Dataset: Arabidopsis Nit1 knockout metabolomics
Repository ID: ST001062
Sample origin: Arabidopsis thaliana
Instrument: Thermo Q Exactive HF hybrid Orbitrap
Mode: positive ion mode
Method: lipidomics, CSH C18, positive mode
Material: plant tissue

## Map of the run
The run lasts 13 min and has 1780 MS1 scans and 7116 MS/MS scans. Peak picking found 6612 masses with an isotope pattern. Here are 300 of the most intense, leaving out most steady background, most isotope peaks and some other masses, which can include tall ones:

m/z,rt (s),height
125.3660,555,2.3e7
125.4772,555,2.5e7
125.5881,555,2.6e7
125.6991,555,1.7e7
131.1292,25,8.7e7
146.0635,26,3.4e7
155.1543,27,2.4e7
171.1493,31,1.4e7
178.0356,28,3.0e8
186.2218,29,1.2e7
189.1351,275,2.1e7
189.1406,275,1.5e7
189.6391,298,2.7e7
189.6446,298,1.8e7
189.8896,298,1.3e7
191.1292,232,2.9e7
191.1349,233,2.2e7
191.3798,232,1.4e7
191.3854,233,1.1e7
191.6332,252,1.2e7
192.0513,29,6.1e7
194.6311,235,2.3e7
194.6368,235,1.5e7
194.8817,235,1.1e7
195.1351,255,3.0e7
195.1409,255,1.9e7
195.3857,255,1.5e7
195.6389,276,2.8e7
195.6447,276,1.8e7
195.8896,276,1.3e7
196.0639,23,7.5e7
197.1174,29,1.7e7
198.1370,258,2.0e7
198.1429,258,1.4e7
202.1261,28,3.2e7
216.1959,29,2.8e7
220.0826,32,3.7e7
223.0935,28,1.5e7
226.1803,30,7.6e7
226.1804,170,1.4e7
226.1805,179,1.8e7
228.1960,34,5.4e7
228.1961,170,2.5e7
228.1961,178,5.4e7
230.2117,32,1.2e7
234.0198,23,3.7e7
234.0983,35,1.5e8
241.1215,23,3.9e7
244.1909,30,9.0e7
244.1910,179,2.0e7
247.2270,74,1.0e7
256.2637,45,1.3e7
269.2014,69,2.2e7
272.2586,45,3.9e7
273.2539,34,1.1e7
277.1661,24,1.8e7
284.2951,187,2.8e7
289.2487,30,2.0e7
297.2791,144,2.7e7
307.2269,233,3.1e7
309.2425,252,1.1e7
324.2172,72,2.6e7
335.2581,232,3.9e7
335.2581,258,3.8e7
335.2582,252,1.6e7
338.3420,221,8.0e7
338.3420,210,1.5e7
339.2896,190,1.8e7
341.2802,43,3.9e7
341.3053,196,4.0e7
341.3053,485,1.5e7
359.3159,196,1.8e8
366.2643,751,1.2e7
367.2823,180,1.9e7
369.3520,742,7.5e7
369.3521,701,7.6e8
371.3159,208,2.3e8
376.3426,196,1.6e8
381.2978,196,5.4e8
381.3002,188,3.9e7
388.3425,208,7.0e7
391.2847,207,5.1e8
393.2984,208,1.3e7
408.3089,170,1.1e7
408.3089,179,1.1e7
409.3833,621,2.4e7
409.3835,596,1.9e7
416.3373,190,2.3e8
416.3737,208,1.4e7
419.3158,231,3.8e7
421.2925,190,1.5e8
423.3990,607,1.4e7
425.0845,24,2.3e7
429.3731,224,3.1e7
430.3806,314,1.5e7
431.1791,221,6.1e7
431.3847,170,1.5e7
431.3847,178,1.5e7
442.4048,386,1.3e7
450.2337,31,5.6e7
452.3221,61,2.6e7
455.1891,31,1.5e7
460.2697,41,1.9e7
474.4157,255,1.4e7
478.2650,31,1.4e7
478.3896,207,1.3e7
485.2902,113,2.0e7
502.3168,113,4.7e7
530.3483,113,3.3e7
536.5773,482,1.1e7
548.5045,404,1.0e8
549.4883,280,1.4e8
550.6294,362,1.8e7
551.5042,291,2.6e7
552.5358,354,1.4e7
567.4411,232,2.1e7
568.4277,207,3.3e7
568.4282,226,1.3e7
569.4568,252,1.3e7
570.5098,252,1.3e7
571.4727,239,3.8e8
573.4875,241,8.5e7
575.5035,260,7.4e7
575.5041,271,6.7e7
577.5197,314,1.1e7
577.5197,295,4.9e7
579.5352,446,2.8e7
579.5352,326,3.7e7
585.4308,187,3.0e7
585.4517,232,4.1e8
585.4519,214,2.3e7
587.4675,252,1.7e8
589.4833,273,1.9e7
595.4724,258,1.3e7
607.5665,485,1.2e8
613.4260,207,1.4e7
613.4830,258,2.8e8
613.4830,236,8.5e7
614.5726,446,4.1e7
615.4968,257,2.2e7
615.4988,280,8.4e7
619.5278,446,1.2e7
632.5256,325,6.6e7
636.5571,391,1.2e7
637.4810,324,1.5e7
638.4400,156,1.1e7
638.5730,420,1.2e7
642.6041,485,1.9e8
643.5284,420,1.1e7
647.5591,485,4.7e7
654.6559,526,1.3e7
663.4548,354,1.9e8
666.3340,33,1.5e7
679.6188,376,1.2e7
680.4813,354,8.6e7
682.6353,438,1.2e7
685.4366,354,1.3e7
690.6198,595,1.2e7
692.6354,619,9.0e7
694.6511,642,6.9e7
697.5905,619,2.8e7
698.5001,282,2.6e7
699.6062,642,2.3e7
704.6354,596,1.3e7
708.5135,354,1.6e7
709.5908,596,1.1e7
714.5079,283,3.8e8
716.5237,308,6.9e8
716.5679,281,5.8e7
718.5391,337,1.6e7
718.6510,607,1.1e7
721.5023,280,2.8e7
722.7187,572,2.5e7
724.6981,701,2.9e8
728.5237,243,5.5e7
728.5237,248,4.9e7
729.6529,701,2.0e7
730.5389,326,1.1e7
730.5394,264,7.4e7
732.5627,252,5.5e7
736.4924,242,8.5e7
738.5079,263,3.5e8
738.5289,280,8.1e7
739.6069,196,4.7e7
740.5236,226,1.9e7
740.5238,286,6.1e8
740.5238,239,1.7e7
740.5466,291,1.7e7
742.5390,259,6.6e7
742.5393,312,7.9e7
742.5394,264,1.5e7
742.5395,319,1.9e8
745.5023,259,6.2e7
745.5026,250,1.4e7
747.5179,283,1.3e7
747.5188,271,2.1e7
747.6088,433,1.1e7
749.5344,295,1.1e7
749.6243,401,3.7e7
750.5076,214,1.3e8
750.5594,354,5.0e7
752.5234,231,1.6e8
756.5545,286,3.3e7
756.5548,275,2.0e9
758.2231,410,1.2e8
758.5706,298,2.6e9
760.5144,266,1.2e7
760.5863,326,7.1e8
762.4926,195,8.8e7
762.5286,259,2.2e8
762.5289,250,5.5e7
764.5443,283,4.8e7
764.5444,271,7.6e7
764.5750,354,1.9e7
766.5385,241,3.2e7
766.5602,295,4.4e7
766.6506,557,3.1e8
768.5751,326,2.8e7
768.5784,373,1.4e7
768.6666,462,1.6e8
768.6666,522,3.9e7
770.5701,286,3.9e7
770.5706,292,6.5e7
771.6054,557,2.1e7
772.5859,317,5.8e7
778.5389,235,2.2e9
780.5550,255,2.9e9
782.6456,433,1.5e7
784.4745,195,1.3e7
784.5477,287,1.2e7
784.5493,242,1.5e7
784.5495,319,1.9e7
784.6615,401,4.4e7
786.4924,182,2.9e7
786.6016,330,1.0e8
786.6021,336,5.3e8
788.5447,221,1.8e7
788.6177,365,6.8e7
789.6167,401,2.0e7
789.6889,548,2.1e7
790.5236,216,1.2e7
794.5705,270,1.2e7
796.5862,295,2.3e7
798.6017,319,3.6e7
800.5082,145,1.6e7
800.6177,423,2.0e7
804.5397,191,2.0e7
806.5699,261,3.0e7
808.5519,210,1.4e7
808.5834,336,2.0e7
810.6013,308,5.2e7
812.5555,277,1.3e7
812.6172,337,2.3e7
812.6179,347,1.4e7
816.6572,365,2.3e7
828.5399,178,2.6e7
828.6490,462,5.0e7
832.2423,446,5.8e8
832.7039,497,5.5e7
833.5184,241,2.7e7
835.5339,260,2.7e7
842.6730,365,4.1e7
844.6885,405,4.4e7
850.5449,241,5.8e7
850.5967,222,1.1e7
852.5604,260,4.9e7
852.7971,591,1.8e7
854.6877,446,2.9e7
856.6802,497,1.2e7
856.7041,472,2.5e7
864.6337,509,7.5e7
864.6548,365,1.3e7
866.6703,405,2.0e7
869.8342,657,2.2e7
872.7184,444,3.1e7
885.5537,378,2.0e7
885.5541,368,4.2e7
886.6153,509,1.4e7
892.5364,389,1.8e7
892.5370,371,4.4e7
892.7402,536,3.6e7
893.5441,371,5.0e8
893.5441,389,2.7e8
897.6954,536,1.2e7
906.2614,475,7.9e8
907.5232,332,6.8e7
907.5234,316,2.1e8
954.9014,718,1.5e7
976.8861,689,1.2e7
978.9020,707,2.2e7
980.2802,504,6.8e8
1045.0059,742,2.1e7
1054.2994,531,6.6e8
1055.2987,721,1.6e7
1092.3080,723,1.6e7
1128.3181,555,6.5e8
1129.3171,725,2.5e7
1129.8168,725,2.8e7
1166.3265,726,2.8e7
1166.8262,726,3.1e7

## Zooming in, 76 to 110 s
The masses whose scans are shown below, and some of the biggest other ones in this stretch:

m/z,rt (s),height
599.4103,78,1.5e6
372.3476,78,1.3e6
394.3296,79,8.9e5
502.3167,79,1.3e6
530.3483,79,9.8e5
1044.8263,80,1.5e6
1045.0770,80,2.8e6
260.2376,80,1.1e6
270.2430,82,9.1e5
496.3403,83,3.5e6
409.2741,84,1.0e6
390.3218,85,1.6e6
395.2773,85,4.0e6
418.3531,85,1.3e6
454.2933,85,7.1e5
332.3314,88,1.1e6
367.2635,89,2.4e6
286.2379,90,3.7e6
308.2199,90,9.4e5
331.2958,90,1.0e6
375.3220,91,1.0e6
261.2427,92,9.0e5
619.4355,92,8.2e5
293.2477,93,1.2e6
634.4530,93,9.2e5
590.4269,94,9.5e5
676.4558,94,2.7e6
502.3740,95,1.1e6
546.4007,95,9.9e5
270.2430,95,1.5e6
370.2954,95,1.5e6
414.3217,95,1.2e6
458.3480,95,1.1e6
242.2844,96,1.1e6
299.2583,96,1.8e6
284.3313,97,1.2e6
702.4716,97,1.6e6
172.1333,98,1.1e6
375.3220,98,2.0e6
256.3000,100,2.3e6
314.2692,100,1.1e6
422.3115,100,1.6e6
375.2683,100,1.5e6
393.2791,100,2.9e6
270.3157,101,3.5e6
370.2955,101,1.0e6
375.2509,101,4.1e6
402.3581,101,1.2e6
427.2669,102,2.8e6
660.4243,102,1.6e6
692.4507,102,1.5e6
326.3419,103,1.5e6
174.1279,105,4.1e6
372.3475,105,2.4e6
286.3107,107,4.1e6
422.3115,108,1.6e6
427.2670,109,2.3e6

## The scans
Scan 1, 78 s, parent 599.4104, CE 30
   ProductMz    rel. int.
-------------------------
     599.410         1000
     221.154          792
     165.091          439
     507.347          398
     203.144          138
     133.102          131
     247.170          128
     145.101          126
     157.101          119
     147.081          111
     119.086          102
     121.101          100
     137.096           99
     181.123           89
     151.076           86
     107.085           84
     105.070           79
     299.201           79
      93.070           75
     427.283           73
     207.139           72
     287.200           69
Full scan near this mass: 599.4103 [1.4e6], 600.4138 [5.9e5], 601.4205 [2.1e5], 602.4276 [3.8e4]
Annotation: Best ion formula, uncertain: C40H55O4+.
Fragment ions:
93.070 C7H9+
105.070 C8H9+
107.085 C8H11+
119.086 C9H11+
121.101 C9H13+
133.102 C10H13+
137.096 C9H13O+
145.101 C11H13+
147.081 C10H11O+
151.076 C9H11O2+
157.101 C12H13+
165.091 C10H13O2+
181.123 C11H17O2+
203.144 C14H19O+
207.139 C13H19O2+
221.154 C14H21O2+
247.170 C16H23O2+
287.200 C19H27O2+
299.201 C20H27O2+
507.347 C33H47O4+ (loss of C7H8)
599.410 C40H55O4+ (precursor)

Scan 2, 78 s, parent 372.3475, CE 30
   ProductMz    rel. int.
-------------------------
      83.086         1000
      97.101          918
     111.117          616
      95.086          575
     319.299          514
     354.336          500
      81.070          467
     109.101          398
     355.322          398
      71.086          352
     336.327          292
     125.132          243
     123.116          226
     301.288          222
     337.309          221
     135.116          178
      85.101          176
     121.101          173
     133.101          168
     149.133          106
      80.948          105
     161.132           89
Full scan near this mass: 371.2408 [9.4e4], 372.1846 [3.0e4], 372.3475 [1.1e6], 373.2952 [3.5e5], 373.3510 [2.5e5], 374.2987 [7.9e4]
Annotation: Composition C22H46NO3+; not identified further.
Fragment ions:
71.086 C5H11+
81.070 C6H9+
83.086 C6H11+
85.101 C6H13+
95.086 C7H11+
97.101 C7H13+
109.101 C8H13+
111.117 C8H15+
121.101 C9H13+
123.116 C9H15+
125.132 C9H17+
133.101 C10H13+
135.116 C10H15+
149.133 C11H17+
161.132 C12H17+
319.299 C22H39O+ (loss of 2 H2O + NH3)
336.327 C22H42NO+ (loss of 2 H2O)

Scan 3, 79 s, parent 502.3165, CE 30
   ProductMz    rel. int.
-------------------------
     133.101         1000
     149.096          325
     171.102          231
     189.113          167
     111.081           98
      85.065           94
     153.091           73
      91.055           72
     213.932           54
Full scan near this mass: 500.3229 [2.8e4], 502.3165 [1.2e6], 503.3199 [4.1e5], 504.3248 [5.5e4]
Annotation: C29H40O6, [M+NH4]+: CCCc1ccc(C2OC(C(O)CO)C3OC(c4ccc(CCC)cc4)OC(CCC)C3O2)cc1 or an isomer (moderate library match).
Fragment ions:
85.065 C5H9O+
91.055 C7H7+
133.101 C10H13+
149.096 C10H13O+
153.091 C9H13O2+
171.102 C9H15O3+
189.113 C9H17O4+

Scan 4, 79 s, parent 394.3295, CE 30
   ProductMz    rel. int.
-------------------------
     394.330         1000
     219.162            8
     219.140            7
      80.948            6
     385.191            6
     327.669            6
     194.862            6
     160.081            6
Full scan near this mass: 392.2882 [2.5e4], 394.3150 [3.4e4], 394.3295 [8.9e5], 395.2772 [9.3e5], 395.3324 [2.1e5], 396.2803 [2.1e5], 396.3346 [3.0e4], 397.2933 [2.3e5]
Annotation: Composition C22H45NNaO3+; not identified further. Another ion of the same compound would help confirm this.

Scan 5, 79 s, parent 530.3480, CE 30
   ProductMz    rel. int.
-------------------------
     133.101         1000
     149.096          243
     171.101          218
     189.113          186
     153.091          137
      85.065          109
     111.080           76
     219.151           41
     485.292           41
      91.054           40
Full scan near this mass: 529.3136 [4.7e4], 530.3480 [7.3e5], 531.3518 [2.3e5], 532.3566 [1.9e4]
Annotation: Composition C31H48NO6+; not identified further.
Fragment ions:
85.065 C5H9O+
91.054 C7H7+
111.080 C7H11O+
133.101 C10H13+
149.096 C10H13O+
153.091 C9H13O2+
171.101 C9H15O3+
189.113 C9H17O4+

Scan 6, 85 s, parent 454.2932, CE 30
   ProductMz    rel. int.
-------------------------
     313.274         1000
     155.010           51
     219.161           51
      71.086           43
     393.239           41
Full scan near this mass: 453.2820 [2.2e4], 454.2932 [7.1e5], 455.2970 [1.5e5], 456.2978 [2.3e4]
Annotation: [M+H]+ of LPE 16:0, C21H44NO7P (rule-based lipid annotation). The spectrum gives chain length, not branching or attachment site.
Fragment ions:
71.086 C5H11+
155.010 C3H8O5P+
313.274 C19H37O3+ (loss of C2H8NO4P)

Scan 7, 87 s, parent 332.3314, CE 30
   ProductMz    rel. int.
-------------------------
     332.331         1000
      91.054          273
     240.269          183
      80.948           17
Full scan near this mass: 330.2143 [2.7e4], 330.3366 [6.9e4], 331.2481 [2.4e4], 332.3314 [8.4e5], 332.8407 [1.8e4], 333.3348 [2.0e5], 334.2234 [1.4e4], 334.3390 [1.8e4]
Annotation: Composition C23H42N+; not identified further.
Fragment ions:
91.054 C7H7+
240.269 C16H34N+ (loss of C7H8)
332.331 C23H42N+ (precursor)

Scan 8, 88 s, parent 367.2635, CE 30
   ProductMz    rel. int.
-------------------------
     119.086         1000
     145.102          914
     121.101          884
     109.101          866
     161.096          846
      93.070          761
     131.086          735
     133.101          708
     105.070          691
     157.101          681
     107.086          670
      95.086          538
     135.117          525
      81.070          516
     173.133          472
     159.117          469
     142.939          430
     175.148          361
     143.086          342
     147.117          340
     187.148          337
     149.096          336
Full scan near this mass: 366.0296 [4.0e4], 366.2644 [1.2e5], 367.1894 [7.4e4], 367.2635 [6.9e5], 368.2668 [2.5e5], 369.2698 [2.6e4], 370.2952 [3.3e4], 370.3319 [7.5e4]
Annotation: Composition C25H35O2+; not identified further.
Fragment ions:
81.070 C6H9+
93.070 C7H9+
95.086 C7H11+
105.070 C8H9+
107.086 C8H11+
109.101 C8H13+
119.086 C9H11+
121.101 C9H13+
131.086 C10H11+
133.101 C10H13+
135.117 C10H15+
143.086 C11H11+
145.102 C11H13+
147.117 C11H15+
149.096 C10H13O+
157.101 C12H13+
159.117 C12H15+
161.096 C11H13O+
173.133 C13H17+ (loss of C12H18O2)
175.148 C13H19+ (loss of C12H16O2)
187.148 C14H19+ (loss of C11H16O2)
Chance of each structure:
CC(C=O)=CC=CC=C(C)C=CC=C(C)C=CC1C(C)=CC(O)CC1(C)C as [M+H]+ (0.19)
CC(C=O)=CC=CC=C(C)C=CC=C(C)C=CC1(O)C(C)(C)CCCC1(C)O as [M+H-H2O]+ (0.08)
something else (0.73)

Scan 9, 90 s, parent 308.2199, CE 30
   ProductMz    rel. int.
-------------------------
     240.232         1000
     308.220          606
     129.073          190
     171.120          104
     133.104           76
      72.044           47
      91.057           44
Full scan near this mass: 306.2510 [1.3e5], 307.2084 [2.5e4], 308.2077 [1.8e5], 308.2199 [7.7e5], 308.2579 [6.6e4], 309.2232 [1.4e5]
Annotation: Ion C16H31NNaO3+, likely [M+Na]+ of C16H31NO3; structure open. Another ion of the same compound would help confirm this.
Fragment ions:
72.044 C3H6NO+
240.232 C15H30NO+ (loss of CHNaO2)
308.220 C16H31NNaO3+ (precursor)

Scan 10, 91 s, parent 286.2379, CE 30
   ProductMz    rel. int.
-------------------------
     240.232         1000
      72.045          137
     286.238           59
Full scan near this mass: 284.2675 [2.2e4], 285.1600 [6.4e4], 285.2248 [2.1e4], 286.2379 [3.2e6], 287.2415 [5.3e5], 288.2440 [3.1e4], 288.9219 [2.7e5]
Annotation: Appears at about the same time as scan 9, and together they fit one molecule, C16H31NO3, as [M+Na]+ there and [M+H]+ here. The ion is then C16H32NO3+.
Fragment ions:
72.045 C3H6NO+
240.232 C15H30NO+ (loss of CH2O2)
286.238 C16H32NO3+ (precursor)

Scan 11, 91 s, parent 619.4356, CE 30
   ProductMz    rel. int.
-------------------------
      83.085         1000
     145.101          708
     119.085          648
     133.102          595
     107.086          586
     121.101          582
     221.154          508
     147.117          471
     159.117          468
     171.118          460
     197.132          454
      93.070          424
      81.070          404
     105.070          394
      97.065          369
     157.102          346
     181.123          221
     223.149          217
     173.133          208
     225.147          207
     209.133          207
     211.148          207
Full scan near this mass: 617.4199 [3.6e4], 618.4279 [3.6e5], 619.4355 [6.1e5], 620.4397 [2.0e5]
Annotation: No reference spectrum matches. Ranked ion formulas (unconfirmed): C40H59O5+ 0.42. Fragments with one fitting formula: 173.133 C13H17+, 159.117 C12H15+, 157.102 C12H13+, 147.117 C11H15+, 145.101 C11H13+, 133.102 C10H13+, 121.101 C9H13+, 119.085 C9H11+, 107.086 C8H11+, 105.070 C8H9+, 97.065 C6H9O+, 93.070 C7H9+, 83.085 C6H11+, 81.070 C6H9+.

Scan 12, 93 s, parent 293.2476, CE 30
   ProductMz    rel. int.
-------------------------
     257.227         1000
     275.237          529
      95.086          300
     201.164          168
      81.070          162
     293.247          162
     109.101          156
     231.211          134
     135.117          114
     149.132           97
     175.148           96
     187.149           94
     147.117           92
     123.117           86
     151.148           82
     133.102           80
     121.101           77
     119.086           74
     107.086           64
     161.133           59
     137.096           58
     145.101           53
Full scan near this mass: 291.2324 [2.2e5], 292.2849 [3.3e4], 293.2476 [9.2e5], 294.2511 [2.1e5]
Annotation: Ion C19H33O2+, likely [M+H]+ of C19H32O2; structure open.
Fragment ions:
81.070 C6H9+
95.086 C7H11+ (loss of C12H22O2)
107.086 C8H11+ (loss of C11H22O2)
109.101 C8H13+ (loss of C11H20O2)
119.086 C9H11+ (loss of C10H22O2)
121.101 C9H13+ (loss of C10H20O2)
123.117 C9H15+ (loss of C10H18O2)
133.102 C10H13+ (loss of C9H20O2)
135.117 C10H15+ (loss of C9H18O2)
137.096 C9H13O+ (loss of C10H20O)
145.101 C11H13+
147.117 C11H15+ (loss of C8H18O2)
149.132 C11H17+ (loss of C8H16O2)
151.148 C11H19+ (loss of C8H14O2)
161.133 C12H17+ (loss of C7H16O2)
175.148 C13H19+ (loss of C6H14O2)
231.211 C17H27+ (loss of C2H6O2)
257.227 C19H29+ (loss of 2 H2O)
275.237 C19H31O+ (loss of H2O)
293.247 C19H33O2+ (precursor)

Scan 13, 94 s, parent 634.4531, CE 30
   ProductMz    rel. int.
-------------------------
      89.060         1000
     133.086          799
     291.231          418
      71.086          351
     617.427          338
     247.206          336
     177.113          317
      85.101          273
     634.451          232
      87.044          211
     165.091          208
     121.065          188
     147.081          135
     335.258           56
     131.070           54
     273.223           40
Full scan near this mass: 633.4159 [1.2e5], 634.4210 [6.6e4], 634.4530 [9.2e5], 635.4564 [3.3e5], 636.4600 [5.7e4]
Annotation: [M+NH4]+, C33H60O10, C(COCCOCCOCCOCCO)OCCOCCOCCOCCOc1ccc(CCCCCCCCC)cc1, Nonoxynol-9 [level 2] Regioisomers cannot be ruled out by MS2.
Fragment ions:
71.086 C5H11+ (*CCCCC)
85.101 C6H13+ (*CCCCCC)
87.044 C4H7O2+
89.060 C4H9O2+ (*CCOCCO)
121.065 C8H9O+
131.070 C6H11O3+
133.086 C6H13O3+ (*CCOCCOCCO)
147.081 C10H11O+
165.091 C10H13O2+
177.113 C8H17O4+ (*CCOCCOCCOCCO)
247.206 C17H27O+ (*CCOc1ccc(CCCCCCCCC)cc1)
291.231 C19H31O2+ (*CCOCCOc1ccc(CCCCCCCCC)cc1)
335.258 C21H35O3+ (*CCOCCOCCOc1ccc(CCCCCCCCC)cc1)
617.427 C33H61O10+ (loss of NH3)
634.451 C33H64NO10+ (precursor)

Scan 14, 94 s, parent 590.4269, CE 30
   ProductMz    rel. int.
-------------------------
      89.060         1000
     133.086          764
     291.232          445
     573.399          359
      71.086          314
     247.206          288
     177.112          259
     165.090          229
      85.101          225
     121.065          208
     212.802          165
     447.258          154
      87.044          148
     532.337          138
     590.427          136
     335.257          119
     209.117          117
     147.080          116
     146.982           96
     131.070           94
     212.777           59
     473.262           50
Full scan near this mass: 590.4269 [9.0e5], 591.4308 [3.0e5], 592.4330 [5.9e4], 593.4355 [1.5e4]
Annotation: [M+NH4]+ of C31H56O9; a weak lead is CCCCCCCCCc1ccc(OCCOCCOCCOCCOCCOCCOCCOCCO)cc1 or something close to it. Likely class: Phenol ethers.
Fragment ions:
71.086 C5H11+
85.101 C6H13+
87.044 C4H7O2+
121.065 C8H9O+
131.070 C6H11O3+
147.080 C10H11O+
165.090 C10H13O2+
209.117 C12H17O3+
247.206 C17H27O+
291.232 C19H31O2+
573.399 C31H57O9+ (loss of NH3)
590.427 C31H60NO9+ (precursor)
Chance of each structure for C31H56O9 [M+NH4]+:
CCCCCCCCCc1ccc(OCCOCCOCCOCCOCCOCCOCCOCCO)cc1 (0.30)
CCCCCCC(C)(C)c1ccc(OCCOCCOCCOCCOCCOCCOCCOCCO)cc1 (0.20)
something else (0.50)

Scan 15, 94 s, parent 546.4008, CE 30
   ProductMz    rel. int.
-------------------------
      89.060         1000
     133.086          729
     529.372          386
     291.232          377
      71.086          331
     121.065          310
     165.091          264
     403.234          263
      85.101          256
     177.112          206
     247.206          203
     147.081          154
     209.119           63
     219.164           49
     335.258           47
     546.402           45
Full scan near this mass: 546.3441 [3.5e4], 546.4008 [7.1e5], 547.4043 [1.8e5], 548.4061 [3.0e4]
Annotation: [M+NH4]+ of C29H52O8; a weak lead is CCCCCCCCCc1ccc(OCCOCCOCCOCCOCCOCCOCCO)cc1 or something close to it.
Fragment ions:
71.086 C5H11+
85.101 C6H13+
121.065 C8H9O+
147.081 C10H11O+
165.091 C10H13O2+
247.206 C17H27O+
291.232 C19H31O2+
546.402 C29H56NO8+ (precursor)
Chance of each structure for C29H52O8 [M+NH4]+:
CCCCCCCCCc1ccc(OCCOCCOCCOCCOCCOCCOCCO)cc1 (0.22)
CCCCCCC(C)(C)c1ccc(OCCOCCOCCOCCOCCOCCOCCO)cc1 (0.18)
something else (0.60)

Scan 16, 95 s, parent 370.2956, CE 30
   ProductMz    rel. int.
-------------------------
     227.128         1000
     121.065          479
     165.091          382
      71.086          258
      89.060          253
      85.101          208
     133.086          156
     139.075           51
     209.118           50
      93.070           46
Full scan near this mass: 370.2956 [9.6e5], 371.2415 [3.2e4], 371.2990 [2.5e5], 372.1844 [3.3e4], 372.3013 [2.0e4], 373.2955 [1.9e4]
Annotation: Ion C21H40NO4+, likely [M+NH4]+ of C21H36O4; structure open. Likely class: Phenol ethers.
Fragment ions:
71.086 C5H11+
85.101 C6H13+
93.070 C7H9+
121.065 C8H9O+
139.075 C8H11O2+
165.091 C10H13O2+
227.128 C12H19O4+ (loss of C9H21N)
Chance of each structure for C21H36O4 [M+NH4]+:
CCCCCCC(C)(C)c1ccc(OCCOCCOCCO)cc1 (0.29)
something else (0.71)

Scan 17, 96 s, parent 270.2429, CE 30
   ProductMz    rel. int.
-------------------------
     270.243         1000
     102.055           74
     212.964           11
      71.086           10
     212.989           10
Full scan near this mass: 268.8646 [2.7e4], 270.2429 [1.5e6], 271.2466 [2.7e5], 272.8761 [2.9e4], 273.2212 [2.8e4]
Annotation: Composition C16H32NO2+; not identified further.
Fragment ions:
71.086 C5H11+ (loss of C11H21NO2)
102.055 C4H8NO2+ (loss of C12H24)
270.243 C16H32NO2+ (precursor)

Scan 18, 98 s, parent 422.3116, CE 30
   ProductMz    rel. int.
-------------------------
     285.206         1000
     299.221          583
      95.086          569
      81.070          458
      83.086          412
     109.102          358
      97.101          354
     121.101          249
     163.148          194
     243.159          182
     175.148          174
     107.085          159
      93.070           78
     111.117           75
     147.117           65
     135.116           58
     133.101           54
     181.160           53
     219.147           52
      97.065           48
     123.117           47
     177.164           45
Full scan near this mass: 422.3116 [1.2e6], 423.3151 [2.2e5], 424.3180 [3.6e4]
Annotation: Best ion formula, uncertain: C21H44NO7+. Another ion of the same compound would help confirm this.
Fragment ions:
81.070 C6H9+
83.086 C6H11+
93.070 C7H9+
95.086 C7H11+
97.065 C6H9O+
97.101 C7H13+
107.085 C8H11+
109.102 C8H13+
111.117 C8H15+
121.101 C9H13+
123.117 C9H15+
133.101 C10H13+
135.116 C10H15+
147.117 C11H15+
163.148 C12H19+
175.148 C13H19+
177.164 C13H21+
181.160 C12H21O+

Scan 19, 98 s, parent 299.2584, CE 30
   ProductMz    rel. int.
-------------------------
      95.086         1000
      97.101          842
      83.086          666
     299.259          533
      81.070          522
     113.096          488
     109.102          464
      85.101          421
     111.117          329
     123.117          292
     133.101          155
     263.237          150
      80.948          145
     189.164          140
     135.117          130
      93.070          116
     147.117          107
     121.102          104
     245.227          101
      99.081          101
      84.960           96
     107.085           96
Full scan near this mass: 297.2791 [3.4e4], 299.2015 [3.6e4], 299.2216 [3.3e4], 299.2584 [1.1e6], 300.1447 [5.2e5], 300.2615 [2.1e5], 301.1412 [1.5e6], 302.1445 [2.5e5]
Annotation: Ion C18H35O3+, likely [M+H]+ of C18H34O3; structure open.
Fragment ions:
81.070 C6H9+
83.086 C6H11+
85.101 C6H13+
93.070 C7H9+
95.086 C7H11+
97.101 C7H13+
99.081 C6H11O+
107.085 C8H11+
109.102 C8H13+ (loss of C10H22O3)
111.117 C8H15+ (loss of C10H20O3)
113.096 C7H13O+ (loss of C11H22O2)
121.102 C9H13+
123.117 C9H15+ (loss of C9H20O3)
133.101 C10H13+
135.117 C10H15+
147.117 C11H15+
245.227 C18H29+ (loss of 3 H2O)
263.237 C18H31O+ (loss of 2 H2O)
299.259 C18H35O3+ (precursor)
Chance of each structure for C18H34O3 [M+H]+:
FA 18:1+1O, CCCCCCCCC1OC1CCCCCCCC(=O)O (0.30)
10-Oxooctadecanoic acid, CCCCCCCCC(=O)CCCCCCCCC(=O)O (0.05)
12-Oxooctadecanoic acid, CCCCCCC(=O)CCCCCCCCCCC(=O)O (0.04)
something else (0.61)

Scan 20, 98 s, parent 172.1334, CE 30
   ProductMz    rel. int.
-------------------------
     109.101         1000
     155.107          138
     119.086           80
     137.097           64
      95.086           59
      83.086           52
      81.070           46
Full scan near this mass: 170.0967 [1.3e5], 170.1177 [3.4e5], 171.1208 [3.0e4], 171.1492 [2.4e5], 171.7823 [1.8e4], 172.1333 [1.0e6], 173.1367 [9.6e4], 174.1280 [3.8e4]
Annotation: Composition C9H18NO2+; not identified further.
Fragment ions:
81.070 C6H9+ (loss of C3H9NO2)
83.086 C6H11+ (loss of C3H7NO2)
95.086 C7H11+ (loss of C2H7NO2)
109.101 C8H13+ (loss of CH5NO2)
119.086 C9H11+ (loss of 2 H2O + NH3)
137.097 C9H13O+ (loss of H2O + NH3)
155.107 C9H15O2+ (loss of NH3)

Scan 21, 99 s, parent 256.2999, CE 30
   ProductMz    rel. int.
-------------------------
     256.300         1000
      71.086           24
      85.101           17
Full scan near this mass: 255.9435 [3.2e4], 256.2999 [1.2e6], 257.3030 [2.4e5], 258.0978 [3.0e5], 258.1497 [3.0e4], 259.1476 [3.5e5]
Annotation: Composition C17H38N+; not identified further.
Fragment ions:
71.086 C5H11+ (loss of C12H27N)
85.101 C6H13+ (loss of C11H25N)
256.300 C17H38N+ (precursor)

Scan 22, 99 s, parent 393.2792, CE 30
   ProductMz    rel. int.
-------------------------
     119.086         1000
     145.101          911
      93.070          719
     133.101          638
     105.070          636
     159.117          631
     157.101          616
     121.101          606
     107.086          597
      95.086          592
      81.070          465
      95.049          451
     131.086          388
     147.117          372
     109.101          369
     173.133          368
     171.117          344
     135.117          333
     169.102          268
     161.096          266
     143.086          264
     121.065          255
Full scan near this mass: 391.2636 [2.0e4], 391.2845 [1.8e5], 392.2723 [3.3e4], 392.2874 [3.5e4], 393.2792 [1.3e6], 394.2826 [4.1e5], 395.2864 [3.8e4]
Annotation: Ion C27H37O2+, likely [M+H]+ of C27H36O2; structure open. Likely class: Prenol lipids.
Fragment ions:
81.070 C6H9+
93.070 C7H9+
95.049 C6H7O+
95.086 C7H11+
105.070 C8H9+
107.086 C8H11+
109.101 C8H13+
119.086 C9H11+
121.065 C8H9O+
121.101 C9H13+
131.086 C10H11+
133.101 C10H13+
135.117 C10H15+
143.086 C11H11+
145.101 C11H13+
147.117 C11H15+
157.101 C12H13+
159.117 C12H15+
161.096 C11H13O+
169.102 C13H13+
171.117 C13H15+
173.133 C13H17+
Chance of each structure for C27H36O2 [M+H]+:
3-hydroxy-10'-apo-alpha-carotenal, CC(C=CC=O)=CC=CC=C(C)C=CC=C(C)C=CC1C(C)=CC(O)CC1(C)C (0.37)
something else (0.63)

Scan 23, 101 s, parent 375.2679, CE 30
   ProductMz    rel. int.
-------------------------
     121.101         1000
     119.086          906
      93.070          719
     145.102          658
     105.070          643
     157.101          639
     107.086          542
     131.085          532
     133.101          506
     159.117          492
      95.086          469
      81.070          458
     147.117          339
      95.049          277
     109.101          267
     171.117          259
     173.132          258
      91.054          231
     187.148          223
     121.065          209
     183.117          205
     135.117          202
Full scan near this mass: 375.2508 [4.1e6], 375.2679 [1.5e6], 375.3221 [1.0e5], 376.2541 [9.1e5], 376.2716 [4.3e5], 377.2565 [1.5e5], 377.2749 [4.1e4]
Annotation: Comes out with scan 22, and the two masses fit one molecule, C27H36O2, as [M+H]+ there and [M+H-H2O]+ here. The ion is then C27H35O+.
Fragment ions:
81.070 C6H9+
91.054 C7H7+
93.070 C7H9+
95.049 C6H7O+
95.086 C7H11+
105.070 C8H9+
107.086 C8H11+
109.101 C8H13+
119.086 C9H11+
121.065 C8H9O+
121.101 C9H13+
131.085 C10H11+
133.101 C10H13+
135.117 C10H15+
145.102 C11H13+
147.117 C11H15+
157.101 C12H13+
159.117 C12H15+
171.117 C13H15+
173.132 C13H17+
183.117 C14H15+ (loss of C13H20O)
187.148 C14H19+ (loss of C13H16O)
Chance of each structure:
3-hydroxy-10'-apo-alpha-carotenal, CC(C=CC=O)=CC=CC=C(C)C=CC=C(C)C=CC1C(C)=CC(O)CC1(C)C as [M+H-H2O]+ (0.13)
CC(C=CC=O)=CC=CC=C(C)C=CC=C(C)C=CC1C(C)=CC=CC1(C)C as [M+H]+ (in silico) (0.09)
something else (0.78)

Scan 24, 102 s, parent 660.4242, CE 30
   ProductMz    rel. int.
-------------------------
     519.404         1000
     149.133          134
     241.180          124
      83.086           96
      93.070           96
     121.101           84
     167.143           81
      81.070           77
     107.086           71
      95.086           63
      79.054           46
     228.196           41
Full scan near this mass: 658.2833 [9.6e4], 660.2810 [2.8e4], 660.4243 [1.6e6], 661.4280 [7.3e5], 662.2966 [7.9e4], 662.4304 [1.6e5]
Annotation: Composition C34H63NO9P+; not identified further.
Fragment ions:
79.054 C6H7+
81.070 C6H9+
83.086 C6H11+
93.070 C7H9+
95.086 C7H11+
107.086 C8H11+
121.101 C9H13+
149.133 C11H17+
167.143 C11H19O+
228.196 C13H26NO2+
241.180 C14H25O3+
519.404 C32H55O5+ (loss of C2H8NO4P)

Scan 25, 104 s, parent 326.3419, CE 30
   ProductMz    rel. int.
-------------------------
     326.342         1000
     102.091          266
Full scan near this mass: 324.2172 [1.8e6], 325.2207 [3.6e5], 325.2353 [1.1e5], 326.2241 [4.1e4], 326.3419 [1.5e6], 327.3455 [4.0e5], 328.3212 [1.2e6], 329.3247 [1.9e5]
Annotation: [M]+ of C21H44NO; a weak lead is 4-hexadecyl-4-methylmorpholin-4-ium, CCCCCCCCCCCCCCCC[N+]1(C)CCOCC1 or something close to it.
Fragment ions:
102.091 C5H12NO+
326.342 C21H44NO+ (precursor)

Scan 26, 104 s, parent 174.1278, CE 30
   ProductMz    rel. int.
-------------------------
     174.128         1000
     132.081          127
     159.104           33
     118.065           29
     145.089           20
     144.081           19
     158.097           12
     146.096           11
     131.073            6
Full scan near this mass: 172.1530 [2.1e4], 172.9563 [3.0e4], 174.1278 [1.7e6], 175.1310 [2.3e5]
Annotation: [M+H]+ of 2,2,4-Trimethyl-1,2-dihydroquinoline (C12H15N); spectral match. CC1=CC(C)(C)Nc2ccccc21.
Fragment ions:
118.065 C8H8N+ (loss of C4H8)
132.081 C9H10N+ (loss of C3H6)
144.081 C10H10N+ (loss of C2H6)
145.089 C10H11N+•
158.097 C11H12N+ (loss of CH4)
159.104 C11H13N+•
174.128 C12H16N+ (precursor)

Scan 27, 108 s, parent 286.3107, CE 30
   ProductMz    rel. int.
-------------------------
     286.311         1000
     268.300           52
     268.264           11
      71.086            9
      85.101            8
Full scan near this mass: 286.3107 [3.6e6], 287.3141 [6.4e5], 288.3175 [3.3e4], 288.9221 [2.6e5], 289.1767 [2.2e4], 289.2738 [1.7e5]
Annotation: Ion C18H40NO+, likely [M+H]+ of C18H39NO; structure open.
Fragment ions:
71.086 C5H11+
85.101 C6H13+
268.300 C18H38N+ (loss of H2O)
286.311 C18H40NO+ (precursor)

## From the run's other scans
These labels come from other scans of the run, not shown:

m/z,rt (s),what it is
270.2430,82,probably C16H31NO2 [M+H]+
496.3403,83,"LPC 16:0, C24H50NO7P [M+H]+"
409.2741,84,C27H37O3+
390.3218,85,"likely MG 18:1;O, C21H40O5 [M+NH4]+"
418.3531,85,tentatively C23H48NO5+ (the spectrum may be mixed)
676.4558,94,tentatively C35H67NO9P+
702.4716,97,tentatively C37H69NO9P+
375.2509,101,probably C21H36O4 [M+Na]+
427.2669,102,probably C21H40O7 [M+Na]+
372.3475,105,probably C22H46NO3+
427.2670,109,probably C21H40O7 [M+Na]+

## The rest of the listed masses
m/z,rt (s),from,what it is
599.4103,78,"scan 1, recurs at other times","tentatively C40H55O4+ (perhaps background, or a peak's tail)"
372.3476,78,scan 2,C22H46NO3+
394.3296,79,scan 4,probably C22H45NNaO3+
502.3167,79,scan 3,"tentatively CCCc1ccc(C2OC(C(O)CO)C3OC(c4ccc(CCC)cc4)OC(CCC)C3O2)cc1 or an isomer, C29H40O6 [M+NH4]+"
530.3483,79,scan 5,C31H48NO6+
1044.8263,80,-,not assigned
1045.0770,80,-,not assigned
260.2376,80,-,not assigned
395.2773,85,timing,probably [M+Na]+ of the molecule that gives 390.3218 (likely MG 18:1;O)
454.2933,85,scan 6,"LPE 16:0, C21H44NO7P [M+H]+"
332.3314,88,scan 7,C23H42N+
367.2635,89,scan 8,C25H35O2+
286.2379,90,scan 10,probably C16H31NO3 [M+H]+
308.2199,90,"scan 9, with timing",probably [M+Na]+ of the molecule that gives 286.2379 (C16H31NO3)
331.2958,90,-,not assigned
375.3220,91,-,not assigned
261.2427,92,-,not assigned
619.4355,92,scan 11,not assigned
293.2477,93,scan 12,probably C19H32O2 [M+H]+
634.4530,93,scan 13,"putatively Nonoxynol-9, C33H60O10 [M+NH4]+, usually a lab contaminant"
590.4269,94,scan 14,"tentatively CCCCCCCCCc1ccc(OCCOCCOCCOCCOCCOCCOCCOCCO)cc1 or an isomer, C31H56O9 [M+NH4]+, usually a lab contaminant"
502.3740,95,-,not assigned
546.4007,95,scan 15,"tentatively CCCCCCCCCc1ccc(OCCOCCOCCOCCOCCOCCOCCO)cc1 or an isomer, C29H52O8 [M+NH4]+, usually a lab contaminant"
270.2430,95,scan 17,C16H32NO2+
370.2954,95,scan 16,probably C21H36O4 [M+NH4]+
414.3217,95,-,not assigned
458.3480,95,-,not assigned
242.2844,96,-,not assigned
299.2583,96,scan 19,probably C18H34O3 [M+H]+
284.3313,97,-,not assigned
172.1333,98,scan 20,C9H18NO2+
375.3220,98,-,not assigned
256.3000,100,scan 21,C17H38N+
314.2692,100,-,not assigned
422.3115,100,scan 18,tentatively C21H44NO7+
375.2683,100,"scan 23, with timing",probably [M+H-H2O]+ of the molecule that gives 393.2791 (C27H36O2)
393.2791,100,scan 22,probably C27H36O2 [M+H]+
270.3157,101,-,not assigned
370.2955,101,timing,probably [M+NH4]+ of the molecule that gives 375.2509 (C21H36O4)
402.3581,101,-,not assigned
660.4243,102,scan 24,C34H63NO9P+
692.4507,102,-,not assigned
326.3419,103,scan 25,"tentatively 4-hexadecyl-4-methylmorpholin-4-ium or an isomer, C21H44NO [M]+, usually a lab contaminant"
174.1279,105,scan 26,"putatively 2,2,4-Trimethyl-1,2-dihydroquinoline, C12H15N [M+H]+, usually a lab contaminant"
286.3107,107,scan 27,probably C18H39NO [M+H]+
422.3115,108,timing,probably [M+NH4]+ of the molecule that gives 427.2670 (C21H40O7)

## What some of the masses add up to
- At 85 s, 2 masses probably come from one molecule, likely MG 18:1;O (C21H40O5): 390.3218 [M+NH4]+ and 395.2773 [M+Na]+.
- At 90 s, 2 masses probably come from one molecule, C16H31NO3: 286.2379 [M+H]+ and 308.2199 [M+Na]+.
- At 100 s, 2 masses probably come from one molecule, C27H36O2: 393.2791 [M+H]+ and 375.2683 [M+H-H2O]+.
- At 101 s, 2 masses probably come from one molecule, C21H36O4: 375.2509 [M+Na]+ and 370.2955 [M+NH4]+.
- At 109 s, 2 masses probably come from one molecule, C21H40O7: 427.2670 [M+Na]+ and 422.3115 [M+NH4]+.